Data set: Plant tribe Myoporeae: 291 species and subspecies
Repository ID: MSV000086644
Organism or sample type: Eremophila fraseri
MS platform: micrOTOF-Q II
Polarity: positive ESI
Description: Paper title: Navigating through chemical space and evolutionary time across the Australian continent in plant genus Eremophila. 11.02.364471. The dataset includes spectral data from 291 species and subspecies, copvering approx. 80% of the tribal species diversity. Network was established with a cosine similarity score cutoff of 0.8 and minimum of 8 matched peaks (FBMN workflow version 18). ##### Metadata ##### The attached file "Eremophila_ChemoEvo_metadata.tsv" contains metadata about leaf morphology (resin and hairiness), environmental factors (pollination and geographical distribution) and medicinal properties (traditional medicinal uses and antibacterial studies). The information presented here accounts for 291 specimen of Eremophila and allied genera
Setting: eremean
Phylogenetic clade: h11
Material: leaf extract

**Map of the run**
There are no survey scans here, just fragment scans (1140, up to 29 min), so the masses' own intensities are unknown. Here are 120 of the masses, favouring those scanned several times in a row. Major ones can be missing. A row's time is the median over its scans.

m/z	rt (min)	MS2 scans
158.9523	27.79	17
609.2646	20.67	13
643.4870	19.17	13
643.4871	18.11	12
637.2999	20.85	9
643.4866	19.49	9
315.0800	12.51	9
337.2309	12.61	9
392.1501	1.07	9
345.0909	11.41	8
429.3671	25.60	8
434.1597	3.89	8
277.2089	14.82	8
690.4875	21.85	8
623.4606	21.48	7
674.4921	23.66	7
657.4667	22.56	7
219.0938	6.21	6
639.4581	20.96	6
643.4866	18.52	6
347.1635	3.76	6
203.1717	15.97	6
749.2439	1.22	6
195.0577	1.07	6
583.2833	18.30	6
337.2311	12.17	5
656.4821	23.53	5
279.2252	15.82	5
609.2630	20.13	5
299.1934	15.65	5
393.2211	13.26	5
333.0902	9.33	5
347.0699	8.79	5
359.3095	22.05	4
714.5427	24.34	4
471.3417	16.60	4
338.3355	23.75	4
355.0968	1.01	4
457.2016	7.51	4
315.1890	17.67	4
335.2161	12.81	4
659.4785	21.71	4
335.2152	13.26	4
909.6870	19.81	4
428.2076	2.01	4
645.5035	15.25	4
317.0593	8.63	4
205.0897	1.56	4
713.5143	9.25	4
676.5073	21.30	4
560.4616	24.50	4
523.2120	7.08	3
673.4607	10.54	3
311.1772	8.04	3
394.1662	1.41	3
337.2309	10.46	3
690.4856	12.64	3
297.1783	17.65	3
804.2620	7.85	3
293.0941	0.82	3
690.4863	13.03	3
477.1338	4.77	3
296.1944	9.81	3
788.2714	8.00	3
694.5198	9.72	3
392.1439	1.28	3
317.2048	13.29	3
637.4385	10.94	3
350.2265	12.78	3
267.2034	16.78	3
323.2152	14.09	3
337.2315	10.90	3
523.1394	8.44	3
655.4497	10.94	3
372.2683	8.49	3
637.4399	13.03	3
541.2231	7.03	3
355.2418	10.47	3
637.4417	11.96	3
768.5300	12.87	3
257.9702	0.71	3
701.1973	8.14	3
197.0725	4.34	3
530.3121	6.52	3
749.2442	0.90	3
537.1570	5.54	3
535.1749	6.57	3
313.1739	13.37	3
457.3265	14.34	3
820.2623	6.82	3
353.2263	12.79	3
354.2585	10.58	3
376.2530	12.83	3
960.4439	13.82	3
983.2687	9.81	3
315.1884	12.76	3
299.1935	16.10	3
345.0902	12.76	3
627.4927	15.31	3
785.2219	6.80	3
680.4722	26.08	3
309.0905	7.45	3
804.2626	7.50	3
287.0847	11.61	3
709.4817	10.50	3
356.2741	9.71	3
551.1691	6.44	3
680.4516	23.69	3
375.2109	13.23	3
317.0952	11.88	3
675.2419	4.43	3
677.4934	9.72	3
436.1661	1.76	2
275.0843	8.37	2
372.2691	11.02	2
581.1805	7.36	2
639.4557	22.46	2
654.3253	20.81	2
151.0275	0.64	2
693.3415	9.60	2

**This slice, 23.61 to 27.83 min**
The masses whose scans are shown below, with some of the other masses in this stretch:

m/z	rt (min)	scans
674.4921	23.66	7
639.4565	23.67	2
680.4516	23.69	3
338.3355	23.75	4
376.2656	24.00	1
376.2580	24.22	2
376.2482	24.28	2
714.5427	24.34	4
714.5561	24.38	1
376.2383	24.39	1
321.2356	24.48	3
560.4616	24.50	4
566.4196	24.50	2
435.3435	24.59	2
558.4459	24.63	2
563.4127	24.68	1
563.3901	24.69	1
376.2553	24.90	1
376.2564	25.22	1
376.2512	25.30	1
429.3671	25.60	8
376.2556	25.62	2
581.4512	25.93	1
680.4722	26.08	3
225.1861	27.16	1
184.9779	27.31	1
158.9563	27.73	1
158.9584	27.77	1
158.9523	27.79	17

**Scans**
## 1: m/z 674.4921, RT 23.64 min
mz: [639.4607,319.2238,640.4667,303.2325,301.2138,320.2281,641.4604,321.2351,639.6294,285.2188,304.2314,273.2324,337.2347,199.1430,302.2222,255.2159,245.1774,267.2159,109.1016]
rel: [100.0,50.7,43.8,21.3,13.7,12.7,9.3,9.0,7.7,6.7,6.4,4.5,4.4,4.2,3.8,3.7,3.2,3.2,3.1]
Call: Tentative composition C40H68NO7+.
Assigned peaks: 639.4607 = C40H63O6+ (H2O + NH3 lost) | 337.2347 = C20H33O4+ | 319.2238 = C20H31O3+ | 303.2325 = C20H31O2+ | 301.2138 = C20H29O2+ | 285.2188 = C20H29O+

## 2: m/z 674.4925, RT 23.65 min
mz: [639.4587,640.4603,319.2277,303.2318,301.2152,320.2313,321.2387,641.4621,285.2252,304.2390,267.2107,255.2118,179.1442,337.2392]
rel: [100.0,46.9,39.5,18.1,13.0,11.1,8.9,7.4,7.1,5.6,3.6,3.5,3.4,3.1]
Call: Tentative composition C40H68NO7+.
Assigned peaks: 639.4587 = C40H63O6+ (H2O + NH3 lost) | 321.2387 = C20H33O3+ | 319.2277 = C20H31O3+ | 303.2318 = C20H31O2+ | 301.2152 = C20H29O2+

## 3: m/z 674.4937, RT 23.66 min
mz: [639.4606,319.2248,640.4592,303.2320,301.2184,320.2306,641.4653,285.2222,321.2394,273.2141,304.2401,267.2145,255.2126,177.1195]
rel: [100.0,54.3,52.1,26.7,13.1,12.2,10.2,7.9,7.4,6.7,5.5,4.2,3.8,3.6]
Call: Tentative composition C40H68NO7+.
Assigned peaks: 640.4592 = C39H62NO6+ | 639.4606 = C40H63O6+ (H2O + NH3 lost) | 321.2394 = C20H33O3+ | 319.2248 = C20H31O3+ | 303.2320 = C20H31O2+ | 301.2184 = C20H29O2+ | 285.2222 = C20H29O+

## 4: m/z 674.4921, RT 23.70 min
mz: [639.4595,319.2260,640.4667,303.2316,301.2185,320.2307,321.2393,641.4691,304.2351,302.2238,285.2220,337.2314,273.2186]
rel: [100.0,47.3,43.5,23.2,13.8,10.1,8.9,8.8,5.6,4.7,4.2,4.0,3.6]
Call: Tentative composition C40H68NO7+.
Assigned peaks: 639.4595 = C40H63O6+ (H2O + NH3 lost) | 321.2393 = C20H33O3+ | 319.2260 = C20H31O3+ | 303.2316 = C20H31O2+ | 301.2185 = C20H29O2+ | 285.2220 = C20H29O+

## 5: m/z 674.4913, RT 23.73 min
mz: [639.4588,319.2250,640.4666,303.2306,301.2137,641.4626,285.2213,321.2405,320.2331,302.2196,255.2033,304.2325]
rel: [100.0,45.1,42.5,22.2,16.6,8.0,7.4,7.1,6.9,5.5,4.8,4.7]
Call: Tentative composition C40H68NO7+.
Assigned peaks: 639.4588 = C40H63O6+ (H2O + NH3 lost) | 321.2405 = C20H33O3+ | 319.2250 = C20H31O3+ | 303.2306 = C20H31O2+ | 301.2137 = C20H29O2+ | 285.2213 = C20H29O+

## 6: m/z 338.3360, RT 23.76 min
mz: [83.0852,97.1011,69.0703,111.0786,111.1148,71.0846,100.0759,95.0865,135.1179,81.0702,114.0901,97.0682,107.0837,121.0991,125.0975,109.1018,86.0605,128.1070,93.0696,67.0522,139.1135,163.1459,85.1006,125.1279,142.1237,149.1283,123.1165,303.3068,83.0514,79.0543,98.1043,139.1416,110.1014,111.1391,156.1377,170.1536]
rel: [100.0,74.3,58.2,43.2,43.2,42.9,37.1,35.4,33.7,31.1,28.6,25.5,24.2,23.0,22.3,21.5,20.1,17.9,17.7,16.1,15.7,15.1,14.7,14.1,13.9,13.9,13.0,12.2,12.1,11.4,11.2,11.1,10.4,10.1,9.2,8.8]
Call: Tentative composition C22H44NO+.
Assigned peaks: 303.3068 = C22H39+ (H2O + NH3 lost) | 170.1536 = C10H20NO+ | 156.1377 = C9H18NO+ | 142.1237 = C8H16NO+ | 139.1135 = C9H15O+ | 135.1179 = C10H15+ | 128.1070 = C7H14NO+ | 125.0975 = C8H13O+ | 123.1165 = C9H15+ | 114.0901 = C6H12NO+ | 111.1148 = C8H15+ | 111.0786 = C7H11O+ | 109.1018 = C8H13+ | 107.0837 = C8H11+ | 100.0759 = C5H10NO+ | 97.1011 = C7H13+ | 95.0865 = C7H11+ | 93.0696 = C7H9+ | 86.0605 = C4H8NO+ | 85.1006 = C6H13+ | 83.0852 = C6H11+ | 81.0702 = C6H9+ | 79.0543 = C6H7+ | 71.0846 = C5H11+ | 69.0703 = C5H9+

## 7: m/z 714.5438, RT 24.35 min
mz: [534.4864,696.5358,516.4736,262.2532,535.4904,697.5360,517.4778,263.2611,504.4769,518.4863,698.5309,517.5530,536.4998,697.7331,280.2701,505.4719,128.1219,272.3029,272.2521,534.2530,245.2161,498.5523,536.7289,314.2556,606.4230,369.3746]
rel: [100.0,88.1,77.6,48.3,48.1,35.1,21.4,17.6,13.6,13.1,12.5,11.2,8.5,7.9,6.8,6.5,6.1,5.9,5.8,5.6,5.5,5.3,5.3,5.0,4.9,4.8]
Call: Tentative composition C40H76NO9+. A better scan would help confirm this.
Assigned peaks: 696.5358 = C40H74NO8+ (H2O lost) | 536.4998 = C34H66NO3+ | 534.4864 = C34H64NO3+ | 516.4736 = C34H62NO2+ | 505.4719 = C37H61+ | 504.4769 = C33H62NO2+ | 369.3746 = C24H49O2+ | 262.2532 = C18H32N+

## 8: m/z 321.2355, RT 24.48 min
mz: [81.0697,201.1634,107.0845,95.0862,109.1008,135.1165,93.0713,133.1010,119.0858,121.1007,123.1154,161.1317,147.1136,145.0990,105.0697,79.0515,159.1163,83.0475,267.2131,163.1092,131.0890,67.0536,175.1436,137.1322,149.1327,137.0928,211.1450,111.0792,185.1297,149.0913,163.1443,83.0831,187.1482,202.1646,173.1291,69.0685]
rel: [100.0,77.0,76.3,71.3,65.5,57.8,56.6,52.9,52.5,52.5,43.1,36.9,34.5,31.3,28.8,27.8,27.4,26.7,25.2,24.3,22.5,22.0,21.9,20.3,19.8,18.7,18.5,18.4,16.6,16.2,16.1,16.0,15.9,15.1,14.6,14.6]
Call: Tentative composition C18H34NaO3+. This spectrum alone may not be enough to confirm it.
Assigned peaks: 163.1092 = C9H16NaO+ | 159.1163 = C12H15+ | 149.1327 = C11H17+ | 137.1322 = C10H17+ | 137.0928 = C7H14NaO+ | 135.1165 = C10H15+ | 133.1010 = C10H13+ | 121.1007 = C9H13+ | 119.0858 = C9H11+ | 109.1008 = C8H13+ | 105.0697 = C8H9+ | 95.0862 = C7H11+ | 93.0713 = C7H9+ | 81.0697 = C6H9+ | 69.0685 = C5H9+

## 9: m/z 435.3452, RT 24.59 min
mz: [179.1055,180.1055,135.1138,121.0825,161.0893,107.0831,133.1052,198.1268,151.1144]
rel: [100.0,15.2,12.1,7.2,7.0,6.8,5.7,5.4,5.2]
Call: C27H47O4+; most likely C27H46O4 as [M+H]+. No structure assigned. A better scan would help confirm this.
Structure candidates for C27H46O4 [M+H]+, most likely first: 3-O-palmitoylloliolide, CCCCCCCCCCCCCCCC(=O)OC1CC(C)(C)C2=CC(=O)OC2(C)C1: 0.47 | something else: 0.53
Assigned peaks: 179.1055 = C11H15O2+

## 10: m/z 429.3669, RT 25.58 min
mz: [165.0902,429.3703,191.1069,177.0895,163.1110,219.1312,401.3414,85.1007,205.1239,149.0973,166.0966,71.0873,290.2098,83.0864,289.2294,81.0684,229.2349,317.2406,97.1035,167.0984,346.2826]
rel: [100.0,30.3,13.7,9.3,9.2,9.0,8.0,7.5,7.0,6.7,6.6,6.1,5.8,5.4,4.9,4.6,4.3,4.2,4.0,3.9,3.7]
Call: Tentative composition C29H49O2+. A better scan would help confirm this.
Structure candidates for C29H48O2 [M+H]+, most likely first: Cc1c(C)c2c(c(C)c1O)C=CC(C)(CCCC(C)CCCC(C)CCCC(C)C)O2: 0.20 | C=C(C)C(CCC(C)CCCC(C)C)CCC1(C)CCc2c(C)c(O)c(C)c(C)c2O1: 0.03 | something else: 0.77
Assigned peaks: 429.3703 = C29H49O2+ precursor | 401.3414 = C27H45O2+ (C2H4 lost) | 205.1239 = C13H17O2+ | 191.1069 = C12H15O2+ | 177.0895 = C11H13O2+ | 165.0902 = C10H13O2+ | 163.1110 = C11H15O+ | 149.0973 = C10H13O+ | 85.1007 = C6H13+ | 83.0864 = C6H11+ | 81.0684 = C6H9+ | 71.0873 = C5H11+

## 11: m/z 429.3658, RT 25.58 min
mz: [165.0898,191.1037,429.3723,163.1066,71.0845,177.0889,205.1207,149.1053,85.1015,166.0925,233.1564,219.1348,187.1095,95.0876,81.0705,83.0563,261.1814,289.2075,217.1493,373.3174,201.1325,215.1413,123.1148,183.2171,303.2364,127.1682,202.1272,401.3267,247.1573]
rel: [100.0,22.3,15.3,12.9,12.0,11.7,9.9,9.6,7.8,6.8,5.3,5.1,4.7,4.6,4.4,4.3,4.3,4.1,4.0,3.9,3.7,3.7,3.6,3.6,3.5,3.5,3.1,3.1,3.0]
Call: The ion is C29H49O2+.
Structure candidates, most likely first: Cc1c(C)c2c(c(C)c1O)C=CC(C)(CCCC(C)CCCC(C)CCCC(C)C)O2 as [M+H]+: 0.12 | Tocopherylquinone, CC1=C(C)C(=O)C(CCC(C)(O)CCCC(C)CCCC(C)CCCC(C)C)=C(C)C1=O as [M+H-H2O]+: 0.09 | Cc1c(C)c2c(c(C)c1O)CCC(C)(CCCC(C)CCCC(C)CCCC(C)(C)O)O2 as [M+H-H2O]+: 0.04 | 13-hydroxy-alpha-tocopherol, Cc1c(C)c2c(c(C)c1O)CCC(C)(CCCC(C)CCCC(C)CCCC(C)CO)O2 as [M+H-H2O]+: 0.03 | something else: 0.72
Assigned peaks: 429.3723 = C29H49O2+ precursor | 205.1207 = C13H17O2+ | 187.1095 = C13H15O+ | 177.0889 = C11H13O2+ | 165.0898 = C10H13O2+ | 85.1015 = C6H13+ | 81.0705 = C6H9+ | 71.0845 = C5H11+

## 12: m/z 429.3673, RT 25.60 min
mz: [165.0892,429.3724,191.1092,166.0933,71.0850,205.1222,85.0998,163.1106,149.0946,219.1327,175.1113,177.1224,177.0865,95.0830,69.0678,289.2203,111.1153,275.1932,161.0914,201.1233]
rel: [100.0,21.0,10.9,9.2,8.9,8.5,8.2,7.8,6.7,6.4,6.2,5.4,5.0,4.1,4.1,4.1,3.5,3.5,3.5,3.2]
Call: The ion is C29H49O2+. A better scan would help confirm this.
Structure candidates for C29H48O2 [M+H]+, most likely first: Cc1c(C)c2c(c(C)c1O)C=CC(C)(CCCC(C)CCCC(C)CCCC(C)C)O2: 0.22 | C=C(C)C(CCC(C)CCCC(C)C)CCC1(C)CCc2c(C)c(O)c(C)c(C)c2O1: 0.03 | something else: 0.75
Assigned peaks: 429.3724 = C29H49O2+ precursor | 205.1222 = C13H17O2+ | 175.1113 = C12H15O+ | 165.0892 = C10H13O2+ | 163.1106 = C11H15O+ | 149.0946 = C10H13O+ | 85.0998 = C6H13+ | 71.0850 = C5H11+

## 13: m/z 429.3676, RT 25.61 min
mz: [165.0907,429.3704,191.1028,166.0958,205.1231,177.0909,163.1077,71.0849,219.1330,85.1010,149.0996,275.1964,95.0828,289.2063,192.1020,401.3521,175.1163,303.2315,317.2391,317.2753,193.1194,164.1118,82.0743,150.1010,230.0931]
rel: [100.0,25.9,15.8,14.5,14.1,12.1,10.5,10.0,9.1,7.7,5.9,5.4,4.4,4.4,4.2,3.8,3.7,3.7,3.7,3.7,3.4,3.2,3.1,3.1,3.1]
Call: Tentative composition C29H49O2+. A better scan would help confirm this.
Structure candidates for C29H48O2 [M+H]+, most likely first: Cc1c(C)c2c(c(C)c1O)C=CC(C)(CCCC(C)CCCC(C)CCCC(C)C)O2: 0.22 | C=C(C)C(CCC(C)CCCC(C)C)CCC1(C)CCc2c(C)c(O)c(C)c(C)c2O1: 0.03 | something else: 0.75
Assigned peaks: 429.3704 = C29H49O2+ precursor | 205.1231 = C13H17O2+ | 177.0909 = C11H13O2+ | 165.0907 = C10H13O2+ | 85.1010 = C6H13+ | 71.0849 = C5H11+

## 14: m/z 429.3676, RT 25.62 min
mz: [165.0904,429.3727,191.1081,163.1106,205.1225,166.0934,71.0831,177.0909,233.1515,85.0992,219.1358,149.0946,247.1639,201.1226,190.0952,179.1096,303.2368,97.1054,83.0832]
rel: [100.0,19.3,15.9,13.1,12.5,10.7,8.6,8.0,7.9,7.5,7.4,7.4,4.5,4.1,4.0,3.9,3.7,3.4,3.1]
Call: The ion is C29H49O2+. Class: Prenol lipids.
Structure candidates, most likely first: Cc1c(C)c2c(c(C)c1O)C=CC(C)(CCCC(C)CCCC(C)CCCC(C)C)O2 as [M+H]+: 0.12 | Tocopherylquinone, CC1=C(C)C(=O)C(CCC(C)(O)CCCC(C)CCCC(C)CCCC(C)C)=C(C)C1=O as [M+H-H2O]+: 0.09 | Cc1c(C)c2c(c(C)c1O)CCC(C)(CCCC(C)CCCC(C)CCCC(C)(C)O)O2 as [M+H-H2O]+: 0.04 | 13-hydroxy-alpha-tocopherol, Cc1c(C)c2c(c(C)c1O)CCC(C)(CCCC(C)CCCC(C)CCCC(C)CO)O2 as [M+H-H2O]+: 0.03 | something else: 0.72
Assigned peaks: 429.3727 = C29H49O2+ precursor | 233.1515 = C15H21O2+ | 219.1358 = C14H19O2+ | 205.1225 = C13H17O2+ | 191.1081 = C12H15O2+ | 177.0909 = C11H13O2+ | 165.0904 = C10H13O2+ | 163.1106 = C11H15O+ | 149.0946 = C10H13O+

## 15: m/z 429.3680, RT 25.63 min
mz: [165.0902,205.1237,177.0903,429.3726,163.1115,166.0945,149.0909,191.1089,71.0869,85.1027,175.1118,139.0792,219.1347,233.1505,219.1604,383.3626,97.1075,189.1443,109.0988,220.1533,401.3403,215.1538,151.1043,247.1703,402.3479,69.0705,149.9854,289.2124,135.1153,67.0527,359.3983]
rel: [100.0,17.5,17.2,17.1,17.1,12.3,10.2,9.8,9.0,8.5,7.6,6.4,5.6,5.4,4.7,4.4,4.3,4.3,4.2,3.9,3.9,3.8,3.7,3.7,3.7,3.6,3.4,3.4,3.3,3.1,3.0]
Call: Tentative composition C29H49O2+. A better scan would help confirm this.
Structure candidates for C29H48O2 [M+H]+, most likely first: Cc1c(C)c2c(c(C)c1O)C=CC(C)(CCCC(C)CCCC(C)CCCC(C)C)O2: 0.22 | C=C(C)C(CCC(C)CCCC(C)C)CCC1(C)CCc2c(C)c(O)c(C)c(C)c2O1: 0.03 | something else: 0.75
Assigned peaks: 429.3726 = C29H49O2+ precursor | 383.3626 = C28H47+ (CH2O2 lost) | 205.1237 = C13H17O2+ | 177.0903 = C11H13O2+ | 175.1118 = C12H15O+ | 165.0902 = C10H13O2+ | 163.1115 = C11H15O+ | 85.1027 = C6H13+ | 71.0869 = C5H11+

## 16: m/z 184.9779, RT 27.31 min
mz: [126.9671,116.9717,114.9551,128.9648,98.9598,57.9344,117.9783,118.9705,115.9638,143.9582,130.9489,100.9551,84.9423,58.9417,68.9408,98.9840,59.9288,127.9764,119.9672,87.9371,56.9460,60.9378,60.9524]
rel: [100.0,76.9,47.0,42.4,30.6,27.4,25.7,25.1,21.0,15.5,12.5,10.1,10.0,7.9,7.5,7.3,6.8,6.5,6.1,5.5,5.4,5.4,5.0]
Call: Likely inorganic or metal-containing ion.

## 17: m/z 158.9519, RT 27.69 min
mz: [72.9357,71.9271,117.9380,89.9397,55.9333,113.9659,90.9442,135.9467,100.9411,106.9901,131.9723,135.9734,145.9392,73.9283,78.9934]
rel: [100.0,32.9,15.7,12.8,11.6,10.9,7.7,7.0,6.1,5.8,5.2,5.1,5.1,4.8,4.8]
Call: Likely inorganic or metal-containing ion.

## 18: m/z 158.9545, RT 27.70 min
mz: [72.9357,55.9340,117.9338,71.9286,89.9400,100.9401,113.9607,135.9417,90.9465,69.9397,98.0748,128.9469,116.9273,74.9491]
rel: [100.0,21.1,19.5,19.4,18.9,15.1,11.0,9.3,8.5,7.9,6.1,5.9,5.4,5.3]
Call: Likely inorganic or metal-containing ion.

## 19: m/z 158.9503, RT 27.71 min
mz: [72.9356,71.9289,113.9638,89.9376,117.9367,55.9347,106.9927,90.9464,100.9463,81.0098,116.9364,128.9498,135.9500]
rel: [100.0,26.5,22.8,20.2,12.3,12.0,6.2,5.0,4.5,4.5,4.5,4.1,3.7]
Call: Likely inorganic or metal-containing ion.

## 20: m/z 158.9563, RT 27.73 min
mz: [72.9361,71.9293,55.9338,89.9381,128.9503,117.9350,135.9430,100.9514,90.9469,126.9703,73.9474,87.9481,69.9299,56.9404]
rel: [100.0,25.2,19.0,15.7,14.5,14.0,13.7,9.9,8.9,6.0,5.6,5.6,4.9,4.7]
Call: Likely inorganic or metal-containing ion.

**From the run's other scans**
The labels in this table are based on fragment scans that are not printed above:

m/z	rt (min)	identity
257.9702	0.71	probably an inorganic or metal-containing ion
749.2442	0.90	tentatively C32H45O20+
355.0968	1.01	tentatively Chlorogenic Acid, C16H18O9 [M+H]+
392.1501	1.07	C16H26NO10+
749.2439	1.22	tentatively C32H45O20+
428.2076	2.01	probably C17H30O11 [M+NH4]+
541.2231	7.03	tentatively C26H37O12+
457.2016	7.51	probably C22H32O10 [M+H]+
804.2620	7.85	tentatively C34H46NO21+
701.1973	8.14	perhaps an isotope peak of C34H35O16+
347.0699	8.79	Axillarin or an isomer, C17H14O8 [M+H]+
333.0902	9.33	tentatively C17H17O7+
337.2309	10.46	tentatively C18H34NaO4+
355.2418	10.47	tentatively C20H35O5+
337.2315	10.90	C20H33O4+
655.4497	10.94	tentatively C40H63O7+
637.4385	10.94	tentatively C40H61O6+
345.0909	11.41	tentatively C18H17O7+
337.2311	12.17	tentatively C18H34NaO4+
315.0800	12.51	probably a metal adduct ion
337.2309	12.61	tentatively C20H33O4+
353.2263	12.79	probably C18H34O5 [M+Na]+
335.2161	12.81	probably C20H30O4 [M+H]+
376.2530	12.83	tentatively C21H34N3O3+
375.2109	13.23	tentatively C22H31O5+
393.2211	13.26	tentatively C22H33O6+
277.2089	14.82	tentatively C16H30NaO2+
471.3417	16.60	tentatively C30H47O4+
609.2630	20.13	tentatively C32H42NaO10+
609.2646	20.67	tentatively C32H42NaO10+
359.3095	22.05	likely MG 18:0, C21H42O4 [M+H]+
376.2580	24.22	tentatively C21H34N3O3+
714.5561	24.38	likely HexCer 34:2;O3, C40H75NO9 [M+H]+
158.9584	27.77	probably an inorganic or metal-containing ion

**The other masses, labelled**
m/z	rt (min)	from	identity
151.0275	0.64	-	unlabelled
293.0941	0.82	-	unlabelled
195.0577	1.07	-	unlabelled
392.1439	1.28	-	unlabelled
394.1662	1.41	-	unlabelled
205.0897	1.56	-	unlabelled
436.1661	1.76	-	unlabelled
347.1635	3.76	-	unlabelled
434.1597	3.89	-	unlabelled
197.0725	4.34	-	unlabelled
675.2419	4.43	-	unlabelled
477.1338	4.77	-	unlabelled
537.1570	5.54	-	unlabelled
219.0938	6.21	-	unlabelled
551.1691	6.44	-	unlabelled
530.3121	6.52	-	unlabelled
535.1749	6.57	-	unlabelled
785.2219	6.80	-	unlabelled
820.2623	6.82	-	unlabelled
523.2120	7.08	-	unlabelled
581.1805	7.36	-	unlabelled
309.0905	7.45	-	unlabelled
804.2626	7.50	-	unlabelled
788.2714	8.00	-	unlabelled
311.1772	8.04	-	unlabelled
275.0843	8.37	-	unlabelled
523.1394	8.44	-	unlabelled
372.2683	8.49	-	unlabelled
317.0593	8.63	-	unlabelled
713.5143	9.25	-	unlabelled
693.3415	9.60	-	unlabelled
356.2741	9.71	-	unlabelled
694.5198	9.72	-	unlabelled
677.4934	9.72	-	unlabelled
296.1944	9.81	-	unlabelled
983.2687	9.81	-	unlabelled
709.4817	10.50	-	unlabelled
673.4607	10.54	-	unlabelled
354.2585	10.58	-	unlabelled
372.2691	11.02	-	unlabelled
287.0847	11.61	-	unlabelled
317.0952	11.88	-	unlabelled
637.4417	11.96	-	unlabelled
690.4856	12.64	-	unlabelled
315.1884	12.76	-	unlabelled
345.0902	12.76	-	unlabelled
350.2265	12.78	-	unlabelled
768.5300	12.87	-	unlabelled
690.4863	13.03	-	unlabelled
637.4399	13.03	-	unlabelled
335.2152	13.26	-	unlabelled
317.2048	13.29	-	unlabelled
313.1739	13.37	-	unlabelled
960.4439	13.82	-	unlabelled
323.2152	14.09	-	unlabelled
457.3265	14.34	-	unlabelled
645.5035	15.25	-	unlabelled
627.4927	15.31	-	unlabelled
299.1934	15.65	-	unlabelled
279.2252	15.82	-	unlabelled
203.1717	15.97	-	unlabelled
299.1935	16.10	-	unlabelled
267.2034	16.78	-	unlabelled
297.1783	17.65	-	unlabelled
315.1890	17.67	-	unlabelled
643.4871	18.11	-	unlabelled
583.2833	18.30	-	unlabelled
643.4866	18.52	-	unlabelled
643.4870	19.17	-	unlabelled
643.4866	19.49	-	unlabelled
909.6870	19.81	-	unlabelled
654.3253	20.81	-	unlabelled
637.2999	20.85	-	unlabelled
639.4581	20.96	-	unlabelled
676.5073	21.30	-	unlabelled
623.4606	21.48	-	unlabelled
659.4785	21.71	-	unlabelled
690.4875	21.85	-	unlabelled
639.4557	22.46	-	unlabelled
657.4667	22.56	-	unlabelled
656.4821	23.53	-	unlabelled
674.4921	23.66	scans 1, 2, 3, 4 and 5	tentatively C40H68NO7+
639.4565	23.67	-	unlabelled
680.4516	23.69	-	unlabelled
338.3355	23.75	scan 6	tentatively C22H44NO+
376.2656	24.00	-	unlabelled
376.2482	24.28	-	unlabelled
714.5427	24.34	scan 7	tentatively C40H76NO9+
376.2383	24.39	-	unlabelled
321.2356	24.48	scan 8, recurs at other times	tentatively C18H34NaO3+ (perhaps background, or a peak's tail)
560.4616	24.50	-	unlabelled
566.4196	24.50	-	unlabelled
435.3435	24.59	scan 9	probably C27H46O4 [M+H]+
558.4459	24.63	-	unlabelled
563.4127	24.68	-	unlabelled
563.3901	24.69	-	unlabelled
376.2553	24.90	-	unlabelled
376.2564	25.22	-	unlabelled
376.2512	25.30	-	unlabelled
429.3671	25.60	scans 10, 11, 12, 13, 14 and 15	tentatively C29H49O2+
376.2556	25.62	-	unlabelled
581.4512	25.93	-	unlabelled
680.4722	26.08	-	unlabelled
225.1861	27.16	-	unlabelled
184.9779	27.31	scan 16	probably an inorganic or metal-containing ion
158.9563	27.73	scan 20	probably an inorganic or metal-containing ion
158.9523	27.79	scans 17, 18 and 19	probably an inorganic or metal-containing ion